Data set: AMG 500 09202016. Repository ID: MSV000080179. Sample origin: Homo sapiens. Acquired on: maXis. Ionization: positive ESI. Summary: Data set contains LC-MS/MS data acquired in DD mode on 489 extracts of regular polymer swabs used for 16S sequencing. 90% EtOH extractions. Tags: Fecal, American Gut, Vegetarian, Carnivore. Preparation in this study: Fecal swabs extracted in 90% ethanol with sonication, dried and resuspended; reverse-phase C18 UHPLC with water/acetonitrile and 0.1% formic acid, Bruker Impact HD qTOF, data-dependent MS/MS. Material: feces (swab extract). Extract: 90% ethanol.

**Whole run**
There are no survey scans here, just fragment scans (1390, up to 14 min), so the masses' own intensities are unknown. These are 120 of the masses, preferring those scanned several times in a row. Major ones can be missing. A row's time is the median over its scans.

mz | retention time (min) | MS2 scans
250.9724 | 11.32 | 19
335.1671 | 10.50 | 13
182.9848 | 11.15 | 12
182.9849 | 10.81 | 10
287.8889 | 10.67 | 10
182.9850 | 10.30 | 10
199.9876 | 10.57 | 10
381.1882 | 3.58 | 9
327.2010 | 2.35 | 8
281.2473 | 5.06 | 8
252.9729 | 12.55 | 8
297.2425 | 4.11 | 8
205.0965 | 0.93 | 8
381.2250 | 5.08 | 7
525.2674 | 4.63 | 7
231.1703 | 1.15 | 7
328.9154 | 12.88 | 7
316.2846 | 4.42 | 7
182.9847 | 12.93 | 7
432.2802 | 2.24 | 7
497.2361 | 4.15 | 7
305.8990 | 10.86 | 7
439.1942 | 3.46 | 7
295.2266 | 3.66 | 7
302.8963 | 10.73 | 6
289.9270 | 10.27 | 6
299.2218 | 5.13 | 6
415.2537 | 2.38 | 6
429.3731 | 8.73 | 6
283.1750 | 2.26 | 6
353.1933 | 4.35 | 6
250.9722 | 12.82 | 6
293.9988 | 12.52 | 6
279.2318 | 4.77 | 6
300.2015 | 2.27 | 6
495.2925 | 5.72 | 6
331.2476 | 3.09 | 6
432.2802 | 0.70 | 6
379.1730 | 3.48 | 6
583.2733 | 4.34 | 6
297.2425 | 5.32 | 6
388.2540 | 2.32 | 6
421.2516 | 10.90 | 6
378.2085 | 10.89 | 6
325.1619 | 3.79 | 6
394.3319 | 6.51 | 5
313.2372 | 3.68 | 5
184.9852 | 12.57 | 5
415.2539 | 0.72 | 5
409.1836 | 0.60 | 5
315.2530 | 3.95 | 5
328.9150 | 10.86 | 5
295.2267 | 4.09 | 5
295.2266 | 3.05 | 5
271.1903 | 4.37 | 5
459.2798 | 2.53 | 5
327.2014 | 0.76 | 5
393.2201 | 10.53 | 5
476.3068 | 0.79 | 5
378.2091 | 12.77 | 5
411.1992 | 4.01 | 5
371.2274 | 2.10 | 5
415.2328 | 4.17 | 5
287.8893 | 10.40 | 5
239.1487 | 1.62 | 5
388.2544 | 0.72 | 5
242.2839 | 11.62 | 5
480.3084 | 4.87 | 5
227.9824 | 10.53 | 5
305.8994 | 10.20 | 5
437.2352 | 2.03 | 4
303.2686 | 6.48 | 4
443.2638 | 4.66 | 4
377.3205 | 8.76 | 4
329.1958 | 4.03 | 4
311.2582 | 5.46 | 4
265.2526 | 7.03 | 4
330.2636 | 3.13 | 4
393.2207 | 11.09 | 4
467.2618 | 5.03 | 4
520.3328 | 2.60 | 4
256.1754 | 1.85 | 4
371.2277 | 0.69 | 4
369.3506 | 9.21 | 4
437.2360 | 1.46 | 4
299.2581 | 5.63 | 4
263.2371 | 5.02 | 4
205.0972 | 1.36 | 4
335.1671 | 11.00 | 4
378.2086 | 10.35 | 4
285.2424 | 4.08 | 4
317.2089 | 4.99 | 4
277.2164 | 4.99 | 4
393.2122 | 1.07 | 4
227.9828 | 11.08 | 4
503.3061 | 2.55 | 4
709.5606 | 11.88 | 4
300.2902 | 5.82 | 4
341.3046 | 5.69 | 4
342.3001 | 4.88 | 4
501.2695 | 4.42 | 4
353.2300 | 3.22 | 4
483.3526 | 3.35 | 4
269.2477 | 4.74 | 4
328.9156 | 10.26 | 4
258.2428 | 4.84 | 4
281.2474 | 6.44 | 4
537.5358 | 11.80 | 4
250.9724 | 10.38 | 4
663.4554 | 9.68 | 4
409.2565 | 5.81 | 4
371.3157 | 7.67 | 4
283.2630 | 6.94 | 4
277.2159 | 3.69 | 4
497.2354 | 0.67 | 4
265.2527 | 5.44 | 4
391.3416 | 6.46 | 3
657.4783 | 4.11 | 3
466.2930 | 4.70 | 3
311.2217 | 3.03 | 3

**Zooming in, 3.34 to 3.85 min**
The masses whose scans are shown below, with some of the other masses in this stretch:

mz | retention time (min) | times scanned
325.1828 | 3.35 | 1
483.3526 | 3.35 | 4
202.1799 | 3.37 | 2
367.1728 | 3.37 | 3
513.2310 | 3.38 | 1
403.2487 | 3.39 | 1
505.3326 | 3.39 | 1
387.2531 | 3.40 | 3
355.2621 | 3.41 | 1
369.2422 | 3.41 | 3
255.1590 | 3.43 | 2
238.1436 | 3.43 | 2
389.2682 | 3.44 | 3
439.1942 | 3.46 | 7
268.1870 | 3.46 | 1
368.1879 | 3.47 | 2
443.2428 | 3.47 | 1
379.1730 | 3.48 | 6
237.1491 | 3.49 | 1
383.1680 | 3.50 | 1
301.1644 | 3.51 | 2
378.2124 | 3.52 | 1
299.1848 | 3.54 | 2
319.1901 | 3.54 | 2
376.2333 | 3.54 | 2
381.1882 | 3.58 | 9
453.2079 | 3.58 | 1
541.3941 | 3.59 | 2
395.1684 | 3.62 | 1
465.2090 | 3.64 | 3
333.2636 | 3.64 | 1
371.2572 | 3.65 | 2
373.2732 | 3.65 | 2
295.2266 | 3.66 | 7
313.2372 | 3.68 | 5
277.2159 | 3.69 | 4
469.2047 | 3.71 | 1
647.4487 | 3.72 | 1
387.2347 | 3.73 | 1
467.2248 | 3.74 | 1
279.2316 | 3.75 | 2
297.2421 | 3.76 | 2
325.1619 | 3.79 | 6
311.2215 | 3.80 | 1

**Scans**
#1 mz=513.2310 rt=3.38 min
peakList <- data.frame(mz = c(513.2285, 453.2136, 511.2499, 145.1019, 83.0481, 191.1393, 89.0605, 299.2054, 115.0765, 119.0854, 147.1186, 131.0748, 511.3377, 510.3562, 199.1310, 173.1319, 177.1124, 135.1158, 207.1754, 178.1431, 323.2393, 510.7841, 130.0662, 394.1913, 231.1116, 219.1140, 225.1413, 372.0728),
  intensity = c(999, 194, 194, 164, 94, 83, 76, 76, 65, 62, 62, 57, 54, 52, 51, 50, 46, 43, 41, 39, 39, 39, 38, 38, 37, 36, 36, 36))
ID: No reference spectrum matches. No formula scored well. Small ions: 173.1319 C13H17+, 135.1158 C10H15+, 119.0854 C9H11+.

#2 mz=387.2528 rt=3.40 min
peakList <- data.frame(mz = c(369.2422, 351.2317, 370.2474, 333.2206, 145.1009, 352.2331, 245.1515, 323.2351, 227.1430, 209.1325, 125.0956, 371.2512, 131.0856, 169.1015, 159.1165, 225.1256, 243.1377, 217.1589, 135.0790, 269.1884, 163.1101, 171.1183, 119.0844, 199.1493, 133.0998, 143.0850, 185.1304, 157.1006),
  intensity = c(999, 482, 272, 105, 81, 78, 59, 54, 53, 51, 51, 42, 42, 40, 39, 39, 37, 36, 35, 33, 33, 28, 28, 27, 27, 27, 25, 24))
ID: Level 3: related to the [M+H-H2O]+ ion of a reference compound, CC(C=CC(=O)O)C1CCC2C3C(=O)CC4CC(O)CCC4(C)C3CCC12C, with +O (+15.9949 Da). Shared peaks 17, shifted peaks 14. That gives C24H35O4+. The link is tentative.
Peak assignments: 119.0844 = C9H11+ | 125.0956 = C8H13O+ | 131.0856 = C10H11+ | 133.0998 = C10H13+ | 135.0790 = C9H11O+ | 143.0850 = C11H11+ | 145.1009 = C11H13+ | 157.1006 = C12H13+ | 159.1165 = C12H15+ | 163.1101 = C11H15O+ | 209.1325 = C16H17+ | 225.1256 = C16H17O+ | 227.1430 = C16H19O+ | 243.1377 = C16H19O2+ | 245.1515 = C16H21O2+ | 269.1884 = C19H25O+ | 323.2351 = C23H31O+ (CH2O2 + H2O lost) | 333.2206 = C24H29O+ (3 H2O lost) | 351.2317 = C24H31O2+ (2 H2O lost) | 369.2422 = C24H33O3+ (H2O lost)

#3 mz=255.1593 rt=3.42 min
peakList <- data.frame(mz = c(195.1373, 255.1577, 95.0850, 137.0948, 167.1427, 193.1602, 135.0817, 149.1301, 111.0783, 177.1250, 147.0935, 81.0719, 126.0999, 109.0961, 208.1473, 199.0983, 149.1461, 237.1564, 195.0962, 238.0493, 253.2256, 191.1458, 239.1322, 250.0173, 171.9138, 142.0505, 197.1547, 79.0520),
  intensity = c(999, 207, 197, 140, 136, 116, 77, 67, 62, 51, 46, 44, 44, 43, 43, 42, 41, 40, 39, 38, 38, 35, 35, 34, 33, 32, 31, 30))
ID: The ion is C14H23O4+. (p = 0.93).
Ranked candidates for C14H22O4 [M+H]+: (6-heptyl-5-oxo-2H-pyran-2-yl) acetate, CCCCCCCC1OC(OC(C)=O)C=CC1=O: 0.08 | Pestalolide B, C=C1C(=O)OC(C(=O)OC)C1CCCCCCC: 0.04 | not listed: 0.88
Peak assignments: 95.0850 = C7H11+ | 137.0948 = C9H13O+ | 167.1427 = C11H19O+ (C3H4O3 lost) | 195.1373 = C12H19O2+ (C2H4O2 lost) | 255.1577 = C14H23O4+ precursor

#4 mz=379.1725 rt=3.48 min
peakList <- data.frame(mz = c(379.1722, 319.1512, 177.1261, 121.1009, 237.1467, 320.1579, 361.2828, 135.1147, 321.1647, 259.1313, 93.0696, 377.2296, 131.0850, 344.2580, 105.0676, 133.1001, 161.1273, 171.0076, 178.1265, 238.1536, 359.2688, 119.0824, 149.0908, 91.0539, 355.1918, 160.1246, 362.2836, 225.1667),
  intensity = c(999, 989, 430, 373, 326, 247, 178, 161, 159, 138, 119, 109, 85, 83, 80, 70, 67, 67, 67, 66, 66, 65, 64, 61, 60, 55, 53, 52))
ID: C18H28NaO7+; most likely C18H28O7 as [M+Na]+. No structure assigned. (p = 0.93). Likely class: Carboxylic acids and derivatives.
Peak assignments: 91.0539 = C7H7+ | 93.0696 = C7H9+ | 121.1009 = C9H13+ | 131.0850 = C10H11+ | 133.1001 = C10H13+ | 177.1261 = C12H17O+ | 237.1467 = C14H21O3+ | 259.1313 = C16H19O3+ | 319.1512 = C16H24NaO5+ (C2H4O2 lost) | 320.1579 = C16H25NaO5+• | 321.1647 = C16H26NaO5+ (C2H2O2 lost) | 379.1722 = C18H28NaO7+ precursor

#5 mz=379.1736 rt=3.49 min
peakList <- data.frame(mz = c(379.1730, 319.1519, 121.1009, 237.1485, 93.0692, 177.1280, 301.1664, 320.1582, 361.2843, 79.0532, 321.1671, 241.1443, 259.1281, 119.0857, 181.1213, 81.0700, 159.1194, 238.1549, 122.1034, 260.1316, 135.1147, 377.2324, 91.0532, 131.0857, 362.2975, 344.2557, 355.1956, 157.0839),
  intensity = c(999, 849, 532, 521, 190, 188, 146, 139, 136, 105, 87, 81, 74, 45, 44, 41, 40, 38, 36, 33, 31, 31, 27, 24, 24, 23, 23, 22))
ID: C18H28NaO7+; most likely C18H28O7 as [M+Na]+. No structure assigned. (p = 0.98). Likely class: Carboxylic acids and derivatives.
Peak assignments: 79.0532 = C6H7+ | 81.0700 = C6H9+ | 93.0692 = C7H9+ | 119.0857 = C9H11+ | 121.1009 = C9H13+ | 181.1213 = C11H17O2+ | 237.1485 = C14H21O3+ | 319.1519 = C18H23O5+ | 379.1730 = C18H28NaO7+ precursor

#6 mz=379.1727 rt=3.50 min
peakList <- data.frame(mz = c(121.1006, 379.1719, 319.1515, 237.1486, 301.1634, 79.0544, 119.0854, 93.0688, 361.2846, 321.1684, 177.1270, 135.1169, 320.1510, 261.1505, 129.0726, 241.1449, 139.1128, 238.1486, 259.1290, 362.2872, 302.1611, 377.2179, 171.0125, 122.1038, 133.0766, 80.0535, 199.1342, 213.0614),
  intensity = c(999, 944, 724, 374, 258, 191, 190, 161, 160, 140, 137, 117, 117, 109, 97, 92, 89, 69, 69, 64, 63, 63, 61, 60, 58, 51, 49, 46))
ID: C18H28NaO7+; most likely C18H28O7 as [M+Na]+. No structure assigned. (p = 0.96).
Peak assignments: 79.0544 = C6H7+ | 93.0688 = C7H9+ | 119.0854 = C9H11+ | 121.1006 = C9H13+ | 135.1169 = C10H15+ | 177.1270 = C12H17O+ | 259.1290 = C14H20NaO3+ | 301.1634 = C15H25O6+ (C3H3NaO lost) | 319.1515 = C18H23O5+ | 321.1684 = C18H25O5+ | 379.1719 = C18H28NaO7+ precursor

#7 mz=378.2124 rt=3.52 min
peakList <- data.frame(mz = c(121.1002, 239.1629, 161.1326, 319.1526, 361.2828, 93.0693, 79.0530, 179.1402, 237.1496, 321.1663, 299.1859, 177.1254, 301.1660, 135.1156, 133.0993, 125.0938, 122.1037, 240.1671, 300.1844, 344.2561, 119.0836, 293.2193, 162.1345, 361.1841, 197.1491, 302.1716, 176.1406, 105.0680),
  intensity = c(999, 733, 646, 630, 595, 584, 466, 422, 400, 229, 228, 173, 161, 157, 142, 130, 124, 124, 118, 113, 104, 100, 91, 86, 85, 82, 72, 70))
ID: The ion is C17H32NO8+. This scan alone may not settle the call.

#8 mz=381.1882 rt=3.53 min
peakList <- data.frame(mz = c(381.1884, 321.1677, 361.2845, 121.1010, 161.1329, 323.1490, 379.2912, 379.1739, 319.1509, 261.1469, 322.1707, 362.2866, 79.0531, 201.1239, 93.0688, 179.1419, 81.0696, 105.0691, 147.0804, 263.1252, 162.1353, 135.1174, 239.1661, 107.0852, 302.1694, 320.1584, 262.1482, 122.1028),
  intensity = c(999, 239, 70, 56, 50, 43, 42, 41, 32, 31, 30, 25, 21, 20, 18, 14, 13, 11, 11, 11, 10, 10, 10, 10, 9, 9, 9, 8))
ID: C18H30NaO7+; most likely C18H30O7 as [M+Na]+. No structure assigned. (p = 0.94).
Ranked candidates for C18H30O7 [M+Na]+: 2-[6-(2,4-diacetyloxybutyl)-3-methyloxan-2-yl]ethyl acetate, CC(=O)OCCC(CC1CCC(C)C(CCOC(C)=O)O1)OC(C)=O: 0.18 | not listed: 0.82
Peak assignments: 79.0531 = C6H7+ | 81.0696 = C6H9+ | 93.0688 = C7H9+ | 105.0691 = C8H9+ | 107.0852 = C8H11+ | 121.1010 = C9H13+ | 147.0804 = C10H11O+ | 179.1419 = C12H19O+ | 201.1239 = C12H18NaO+ | 261.1469 = C16H21O3+ | 263.1252 = C13H20NaO4+ | 319.1509 = C16H24NaO5+ (C2H6O2 lost) | 321.1677 = C18H25O5+ | 381.1884 = C18H30NaO7+ precursor

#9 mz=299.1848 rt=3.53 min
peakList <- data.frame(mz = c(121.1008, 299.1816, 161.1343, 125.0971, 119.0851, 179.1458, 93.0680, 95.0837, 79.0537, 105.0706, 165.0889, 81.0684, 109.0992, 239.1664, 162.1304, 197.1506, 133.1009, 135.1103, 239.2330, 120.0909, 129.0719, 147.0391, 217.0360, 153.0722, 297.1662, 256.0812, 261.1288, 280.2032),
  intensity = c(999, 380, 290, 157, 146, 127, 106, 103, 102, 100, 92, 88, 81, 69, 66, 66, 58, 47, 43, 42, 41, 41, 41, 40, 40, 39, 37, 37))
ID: The ion is C16H27O5+. (p = 0.98).
Peak assignments: 79.0537 = C6H7+ | 119.0851 = C9H11+ | 121.1008 = C9H13+ | 133.1009 = C10H13+ | 299.1816 = C16H27O5+ precursor

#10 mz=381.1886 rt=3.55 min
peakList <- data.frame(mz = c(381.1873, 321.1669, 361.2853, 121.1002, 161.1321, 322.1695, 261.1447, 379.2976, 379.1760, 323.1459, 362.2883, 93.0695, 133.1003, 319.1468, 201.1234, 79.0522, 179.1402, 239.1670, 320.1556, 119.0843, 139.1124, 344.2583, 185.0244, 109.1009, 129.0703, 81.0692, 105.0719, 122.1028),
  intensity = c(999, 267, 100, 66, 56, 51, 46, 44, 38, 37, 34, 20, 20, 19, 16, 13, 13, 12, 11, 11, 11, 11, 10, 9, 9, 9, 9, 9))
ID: C18H30NaO7+; most likely C18H30O7 as [M+Na]+. No structure assigned. (p = 0.94). Likely class: Carboxylic acids and derivatives.
Ranked candidates for C18H30O7 [M+Na]+: 2-[6-(2,4-diacetyloxybutyl)-3-methyloxan-2-yl]ethyl acetate, CC(=O)OCCC(CC1CCC(C)C(CCOC(C)=O)O1)OC(C)=O: 0.18 | not listed: 0.82
Peak assignments: 93.0695 = C7H9+ | 119.0843 = C9H11+ | 121.1002 = C9H13+ | 133.1003 = C10H13+ | 161.1321 = C12H17+ | 179.1402 = C10H20NaO+ | 201.1234 = C12H18NaO+ | 261.1447 = C14H22NaO3+ | 321.1669 = C16H26NaO5+ (C2H4O2 lost) | 323.1459 = C15H24NaO6+ (C3H6O lost) | 381.1873 = C18H30NaO7+ precursor

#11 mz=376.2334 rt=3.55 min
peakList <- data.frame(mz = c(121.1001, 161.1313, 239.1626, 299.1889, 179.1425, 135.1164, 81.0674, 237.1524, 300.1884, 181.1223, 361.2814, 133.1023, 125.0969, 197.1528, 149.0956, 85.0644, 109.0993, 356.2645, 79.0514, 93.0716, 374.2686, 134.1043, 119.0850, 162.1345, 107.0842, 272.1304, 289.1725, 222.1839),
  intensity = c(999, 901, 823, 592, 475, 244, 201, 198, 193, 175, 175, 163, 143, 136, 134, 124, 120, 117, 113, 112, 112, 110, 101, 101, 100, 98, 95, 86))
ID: Comes out with scan 8, and together they fit one molecule, C18H30O7, as [M+Na]+ there and [M+NH4]+ here. The ion is then C18H34NO7+.
Peak assignments: 85.0644 = C5H9O+ | 107.0842 = C8H11+ | 119.0850 = C9H11+ | 121.1001 = C9H13+ | 135.1164 = C10H15+ | 149.0956 = C10H13O+ | 161.1313 = C12H17+ | 179.1425 = C12H19O+ | 181.1223 = C11H17O2+ | 197.1528 = C12H21O2+ | 222.1839 = C14H24NO+ | 239.1626 = C14H23O3+

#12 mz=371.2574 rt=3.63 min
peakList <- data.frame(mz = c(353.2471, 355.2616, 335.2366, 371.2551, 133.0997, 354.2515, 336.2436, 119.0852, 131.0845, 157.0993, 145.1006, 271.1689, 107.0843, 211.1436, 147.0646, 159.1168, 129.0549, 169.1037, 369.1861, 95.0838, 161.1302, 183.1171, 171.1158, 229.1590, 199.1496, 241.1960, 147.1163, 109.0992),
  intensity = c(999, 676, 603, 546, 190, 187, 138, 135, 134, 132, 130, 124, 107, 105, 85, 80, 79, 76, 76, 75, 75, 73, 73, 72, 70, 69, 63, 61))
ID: The ion is C24H35O3+. (p = 1.00).
Peak assignments: 107.0843 = C8H11+ | 119.0852 = C9H11+ | 129.0549 = C6H9O3+ | 131.0845 = C10H11+ | 133.0997 = C10H13+ | 145.1006 = C11H13+ | 147.1163 = C11H15+ | 159.1168 = C12H15+ | 171.1158 = C13H15+ | 271.1689 = C18H23O2+ | 335.2366 = C24H31O+ (2 H2O lost) | 336.2436 = C24H32O+• | 353.2471 = C24H33O2+ (H2O lost) | 371.2551 = C24H35O3+ precursor

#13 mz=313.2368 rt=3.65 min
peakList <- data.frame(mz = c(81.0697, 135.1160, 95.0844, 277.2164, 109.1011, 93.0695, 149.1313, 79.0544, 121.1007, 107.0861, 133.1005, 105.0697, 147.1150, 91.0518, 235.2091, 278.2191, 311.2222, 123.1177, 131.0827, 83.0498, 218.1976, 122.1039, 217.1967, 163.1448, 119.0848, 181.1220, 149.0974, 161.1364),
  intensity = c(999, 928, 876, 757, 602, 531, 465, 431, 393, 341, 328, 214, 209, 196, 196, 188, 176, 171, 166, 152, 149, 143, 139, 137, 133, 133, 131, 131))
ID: The ion is C18H33O4+. (p = 1.00).
Peak assignments: 79.0544 = C6H7+ | 81.0697 = C6H9+ | 83.0498 = C5H7O+ | 93.0695 = C7H9+ | 95.0844 = C7H11+ | 105.0697 = C8H9+ | 109.1011 = C8H13+ | 119.0848 = C9H11+ | 121.1007 = C9H13+ | 133.1005 = C10H13+ | 135.1160 = C10H15+ | 149.1313 = C11H17+ | 181.1220 = C11H17O2+

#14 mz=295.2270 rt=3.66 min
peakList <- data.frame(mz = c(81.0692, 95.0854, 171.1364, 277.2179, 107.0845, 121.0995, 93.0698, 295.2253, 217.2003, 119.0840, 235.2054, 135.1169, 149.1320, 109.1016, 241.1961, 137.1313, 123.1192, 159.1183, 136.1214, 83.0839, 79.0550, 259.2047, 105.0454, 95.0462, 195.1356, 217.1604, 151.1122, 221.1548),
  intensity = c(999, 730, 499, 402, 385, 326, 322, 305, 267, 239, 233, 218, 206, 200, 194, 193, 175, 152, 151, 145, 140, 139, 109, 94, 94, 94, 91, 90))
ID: The ion is C18H31O3+. (p = 1.00).
Peak assignments: 81.0692 = C6H9+ | 93.0698 = C7H9+ | 95.0854 = C7H11+ | 107.0845 = C8H11+ | 109.1016 = C8H13+ | 135.1169 = C10H15+ | 137.1313 = C10H17+ | 149.1320 = C11H17+ | 171.1364 = C10H19O2+ | 235.2054 = C16H27O+ (C2H4O2 lost) | 259.2047 = C18H27O+ (2 H2O lost) | 295.2253 = C18H31O3+ precursor

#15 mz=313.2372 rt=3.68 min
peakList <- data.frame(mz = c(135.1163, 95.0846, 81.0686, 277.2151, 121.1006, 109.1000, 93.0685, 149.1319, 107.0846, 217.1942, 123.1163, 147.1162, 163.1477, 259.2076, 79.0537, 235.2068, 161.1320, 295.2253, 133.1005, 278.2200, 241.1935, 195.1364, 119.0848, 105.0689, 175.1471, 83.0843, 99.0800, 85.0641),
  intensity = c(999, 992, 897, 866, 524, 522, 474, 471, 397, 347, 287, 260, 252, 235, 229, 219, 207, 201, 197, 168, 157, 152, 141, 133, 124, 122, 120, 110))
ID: The ion is C18H33O4+. (p = 1.00).
Peak assignments: 79.0537 = C6H7+ | 81.0686 = C6H9+ | 83.0843 = C6H11+ | 85.0641 = C5H9O+ | 93.0685 = C7H9+ | 95.0846 = C7H11+ | 99.0800 = C6H11O+ | 105.0689 = C8H9+ | 107.0846 = C8H11+ | 109.1000 = C8H13+ | 119.0848 = C9H11+ | 121.1006 = C9H13+ | 123.1163 = C9H15+ | 133.1005 = C10H13+ | 135.1163 = C10H15+ | 147.1162 = C11H15+ | 149.1319 = C11H17+ | 161.1320 = C12H17+ | 163.1477 = C12H19+ | 195.1364 = C12H19O2+ | 217.1942 = C16H25+ | 241.1935 = C18H25+ | 277.2151 = C18H29O2+ (2 H2O lost) | 295.2253 = C18H31O3+ (H2O lost)

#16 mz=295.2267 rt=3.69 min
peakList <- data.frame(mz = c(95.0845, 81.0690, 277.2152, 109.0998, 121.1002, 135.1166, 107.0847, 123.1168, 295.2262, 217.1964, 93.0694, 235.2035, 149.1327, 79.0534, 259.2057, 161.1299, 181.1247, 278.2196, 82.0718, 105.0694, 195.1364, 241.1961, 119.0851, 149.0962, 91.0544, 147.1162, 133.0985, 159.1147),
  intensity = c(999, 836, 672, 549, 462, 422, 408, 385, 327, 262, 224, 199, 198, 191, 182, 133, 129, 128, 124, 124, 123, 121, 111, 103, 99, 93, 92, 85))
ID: The ion is C18H31O3+. (p = 1.00).
Peak assignments: 79.0534 = C6H7+ | 81.0690 = C6H9+ | 91.0544 = C7H7+ | 93.0694 = C7H9+ | 95.0845 = C7H11+ | 105.0694 = C8H9+ | 107.0847 = C8H11+ | 109.0998 = C8H13+ | 119.0851 = C9H11+ | 121.1002 = C9H13+ | 123.1168 = C9H15+ | 135.1166 = C10H15+ | 147.1162 = C11H15+ | 149.0962 = C10H13O+ | 149.1327 = C11H17+ | 195.1364 = C12H19O2+ | 277.2152 = C18H29O2+ (H2O lost) | 295.2262 = C18H31O3+ precursor

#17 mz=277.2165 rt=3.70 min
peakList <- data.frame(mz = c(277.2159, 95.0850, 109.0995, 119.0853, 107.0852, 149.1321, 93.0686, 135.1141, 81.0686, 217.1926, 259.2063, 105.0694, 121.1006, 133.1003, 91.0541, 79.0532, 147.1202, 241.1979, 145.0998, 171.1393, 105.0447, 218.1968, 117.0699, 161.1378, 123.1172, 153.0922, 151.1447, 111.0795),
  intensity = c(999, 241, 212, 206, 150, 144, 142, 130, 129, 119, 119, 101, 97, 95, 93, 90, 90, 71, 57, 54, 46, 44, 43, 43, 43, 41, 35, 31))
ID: The ion is C18H29O2+. (p = 1.00).
Peak assignments: 79.0532 = C6H7+ | 81.0686 = C6H9+ | 91.0541 = C7H7+ | 93.0686 = C7H9+ | 95.0850 = C7H11+ | 105.0694 = C8H9+ | 107.0852 = C8H11+ | 111.0795 = C7H11O+ | 117.0699 = C9H9+ | 119.0853 = C9H11+ | 121.1006 = C9H13+ | 123.1172 = C9H15+ | 133.1003 = C10H13+ | 145.0998 = C11H13+ | 149.1321 = C11H17+ | 277.2159 = C18H29O2+ precursor

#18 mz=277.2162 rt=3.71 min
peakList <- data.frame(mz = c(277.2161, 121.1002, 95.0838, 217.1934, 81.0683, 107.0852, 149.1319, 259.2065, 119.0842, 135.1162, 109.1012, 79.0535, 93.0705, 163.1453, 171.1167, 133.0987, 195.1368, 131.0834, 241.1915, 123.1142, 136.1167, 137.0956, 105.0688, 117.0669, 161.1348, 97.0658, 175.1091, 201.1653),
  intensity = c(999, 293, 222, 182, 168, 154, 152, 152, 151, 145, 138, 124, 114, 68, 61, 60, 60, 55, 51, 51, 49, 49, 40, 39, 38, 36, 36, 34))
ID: The ion is C18H29O2+. (p = 1.00).
Peak assignments: 79.0535 = C6H7+ | 105.0688 = C8H9+ | 107.0852 = C8H11+ | 109.1012 = C8H13+ | 119.0842 = C9H11+ | 121.1002 = C9H13+ | 135.1162 = C10H15+ | 137.0956 = C9H13O+ | 149.1319 = C11H17+ | 195.1368 = C12H19O2+ (C6H10 lost) | 217.1934 = C16H25+ (C2H4O2 lost) | 277.2161 = C18H29O2+ precursor

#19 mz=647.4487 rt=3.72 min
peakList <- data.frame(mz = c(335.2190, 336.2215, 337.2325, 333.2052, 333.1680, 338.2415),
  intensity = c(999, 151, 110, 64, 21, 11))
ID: Ion formula probably C36H64NaO8+. (p = 0.80).
Peak assignments: 333.2052 = C20H29O4+ | 337.2325 = C18H34NaO4+

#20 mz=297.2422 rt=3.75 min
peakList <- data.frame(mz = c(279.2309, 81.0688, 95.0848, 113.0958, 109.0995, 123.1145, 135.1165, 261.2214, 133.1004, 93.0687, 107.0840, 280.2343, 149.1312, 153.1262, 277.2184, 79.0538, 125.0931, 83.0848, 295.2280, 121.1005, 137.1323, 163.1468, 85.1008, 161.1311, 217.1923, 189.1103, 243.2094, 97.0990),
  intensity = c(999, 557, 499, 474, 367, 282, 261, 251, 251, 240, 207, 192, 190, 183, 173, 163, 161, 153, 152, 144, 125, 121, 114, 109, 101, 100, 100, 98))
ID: The ion is C18H33O3+. (p = 1.00).
Peak assignments: 79.0538 = C6H7+ | 81.0688 = C6H9+ | 83.0848 = C6H11+ | 85.1008 = C6H13+ | 93.0687 = C7H9+ | 95.0848 = C7H11+ | 113.0958 = C7H13O+ | 121.1005 = C9H13+ | 133.1004 = C10H13+ | 135.1165 = C10H15+ | 137.1323 = C10H17+ | 149.1312 = C11H17+ | 153.1262 = C10H17O+ | 161.1311 = C12H17+ | 163.1468 = C12H19+ | 243.2094 = C18H27+ (3 H2O lost) | 279.2309 = C18H31O2+ (H2O lost)

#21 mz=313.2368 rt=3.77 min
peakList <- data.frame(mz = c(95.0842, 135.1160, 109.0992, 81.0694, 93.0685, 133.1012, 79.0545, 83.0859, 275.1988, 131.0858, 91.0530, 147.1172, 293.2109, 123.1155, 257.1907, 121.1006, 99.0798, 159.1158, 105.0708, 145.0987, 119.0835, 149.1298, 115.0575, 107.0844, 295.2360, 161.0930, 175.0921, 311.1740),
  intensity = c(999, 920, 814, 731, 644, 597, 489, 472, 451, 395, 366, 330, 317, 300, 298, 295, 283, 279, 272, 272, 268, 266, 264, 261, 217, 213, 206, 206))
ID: The ion is C18H33O4+. (p = 0.97).
Peak assignments: 79.0545 = C6H7+ | 81.0694 = C6H9+ | 83.0859 = C6H11+ | 91.0530 = C7H7+ | 93.0685 = C7H9+ | 95.0842 = C7H11+ | 99.0798 = C6H11O+ | 107.0844 = C8H11+ | 121.1006 = C9H13+ | 123.1155 = C9H15+ | 131.0858 = C10H11+ | 133.1012 = C10H13+ | 135.1160 = C10H15+ | 159.1158 = C12H15+

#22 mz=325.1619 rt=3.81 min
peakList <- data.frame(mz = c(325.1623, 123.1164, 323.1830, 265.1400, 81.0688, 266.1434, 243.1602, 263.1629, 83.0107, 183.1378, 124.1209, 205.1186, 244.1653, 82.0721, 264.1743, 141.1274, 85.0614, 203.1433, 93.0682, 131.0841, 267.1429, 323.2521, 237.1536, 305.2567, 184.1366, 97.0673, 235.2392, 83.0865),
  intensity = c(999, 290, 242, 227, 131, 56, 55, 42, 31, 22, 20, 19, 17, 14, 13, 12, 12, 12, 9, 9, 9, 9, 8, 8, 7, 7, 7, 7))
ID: C15H26NaO6+; most likely C15H26O6 as [M+Na]+. No structure assigned. (p = 0.97).
Ranked candidates for C15H26O6 [M+Na]+: 2,2-bis(acetyloxymethyl)heptyl acetate, CCCCCC(COC(C)=O)(COC(C)=O)COC(C)=O: 0.08 | (3,6-diacetyloxy-2,4-dimethylheptyl) acetate, CC(=O)OCC(C)C(OC(C)=O)C(C)CC(C)OC(C)=O: 0.08 | not listed: 0.84
Peak assignments: 81.0688 = C6H9+ | 83.0107 = C2H4NaO2+ | 123.1164 = C9H15+ | 141.1274 = C9H17O+ | 183.1378 = C11H19O2+ | 205.1186 = C11H18NaO2+ | 265.1400 = C13H22NaO4+ (C2H4O2 lost) | 325.1623 = C15H26NaO6+ precursor

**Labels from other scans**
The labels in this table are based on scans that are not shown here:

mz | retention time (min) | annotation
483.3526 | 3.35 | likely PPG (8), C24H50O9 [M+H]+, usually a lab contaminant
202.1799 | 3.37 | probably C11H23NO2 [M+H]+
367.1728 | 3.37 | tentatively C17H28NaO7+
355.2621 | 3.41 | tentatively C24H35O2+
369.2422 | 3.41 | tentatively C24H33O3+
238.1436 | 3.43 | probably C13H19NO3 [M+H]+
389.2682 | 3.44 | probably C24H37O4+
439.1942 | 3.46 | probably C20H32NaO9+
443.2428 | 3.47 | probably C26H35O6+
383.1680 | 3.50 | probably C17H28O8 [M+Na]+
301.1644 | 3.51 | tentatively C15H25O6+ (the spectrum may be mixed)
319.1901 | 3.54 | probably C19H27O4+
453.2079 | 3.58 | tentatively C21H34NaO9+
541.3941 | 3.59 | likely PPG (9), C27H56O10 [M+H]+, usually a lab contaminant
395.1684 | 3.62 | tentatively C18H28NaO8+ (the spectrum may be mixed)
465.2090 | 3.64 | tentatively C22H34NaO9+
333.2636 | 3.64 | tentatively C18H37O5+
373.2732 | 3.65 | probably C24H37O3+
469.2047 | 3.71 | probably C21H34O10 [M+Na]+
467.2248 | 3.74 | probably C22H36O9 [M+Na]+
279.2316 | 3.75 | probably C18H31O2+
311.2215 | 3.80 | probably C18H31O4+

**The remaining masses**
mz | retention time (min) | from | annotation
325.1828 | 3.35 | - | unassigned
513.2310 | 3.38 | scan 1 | unassigned
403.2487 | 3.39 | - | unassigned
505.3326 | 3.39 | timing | probably [M+Na]+ of the molecule that gives 483.3526 (likely PPG (8)), usually a lab contaminant
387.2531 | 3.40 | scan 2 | C24H35O4+
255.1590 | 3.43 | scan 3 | C14H23O4+
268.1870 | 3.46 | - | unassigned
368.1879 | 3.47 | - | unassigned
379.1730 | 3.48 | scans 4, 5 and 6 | probably C18H28O7 [M+Na]+
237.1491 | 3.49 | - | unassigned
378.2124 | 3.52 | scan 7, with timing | probably [M+NH4]+ of the molecule that gives 383.1680 (C17H28O8)
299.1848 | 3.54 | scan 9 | C16H27O5+
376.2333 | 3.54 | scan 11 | probably C18H30O7 [M+NH4]+
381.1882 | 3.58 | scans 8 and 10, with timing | probably [M+Na]+ of the molecule that gives 376.2333 (C18H30O7)
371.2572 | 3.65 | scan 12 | C24H35O3+
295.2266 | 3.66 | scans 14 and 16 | C18H31O3+
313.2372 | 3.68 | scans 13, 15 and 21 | C18H33O4+
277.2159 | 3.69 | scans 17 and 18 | C18H29O2+
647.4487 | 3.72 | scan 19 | tentatively C36H64NaO8+
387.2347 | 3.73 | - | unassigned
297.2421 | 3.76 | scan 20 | C18H33O3+
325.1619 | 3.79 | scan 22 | probably C15H26O6 [M+Na]+

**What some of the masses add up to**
- At 3.35 min, 2 masses probably come from one molecule, likely PPG (8) (C24H50O9), usually a lab contaminant: 483.3526 [M+H]+ and 505.3326 [M+Na]+.
- At 3.50 min, 2 masses probably come from one molecule, C17H28O8: 383.1680 [M+Na]+ and 378.2124 [M+NH4]+.
- At 3.54 min, 2 masses probably come from one molecule, C18H30O7: 376.2333 [M+NH4]+ and 381.1882 [M+Na]+.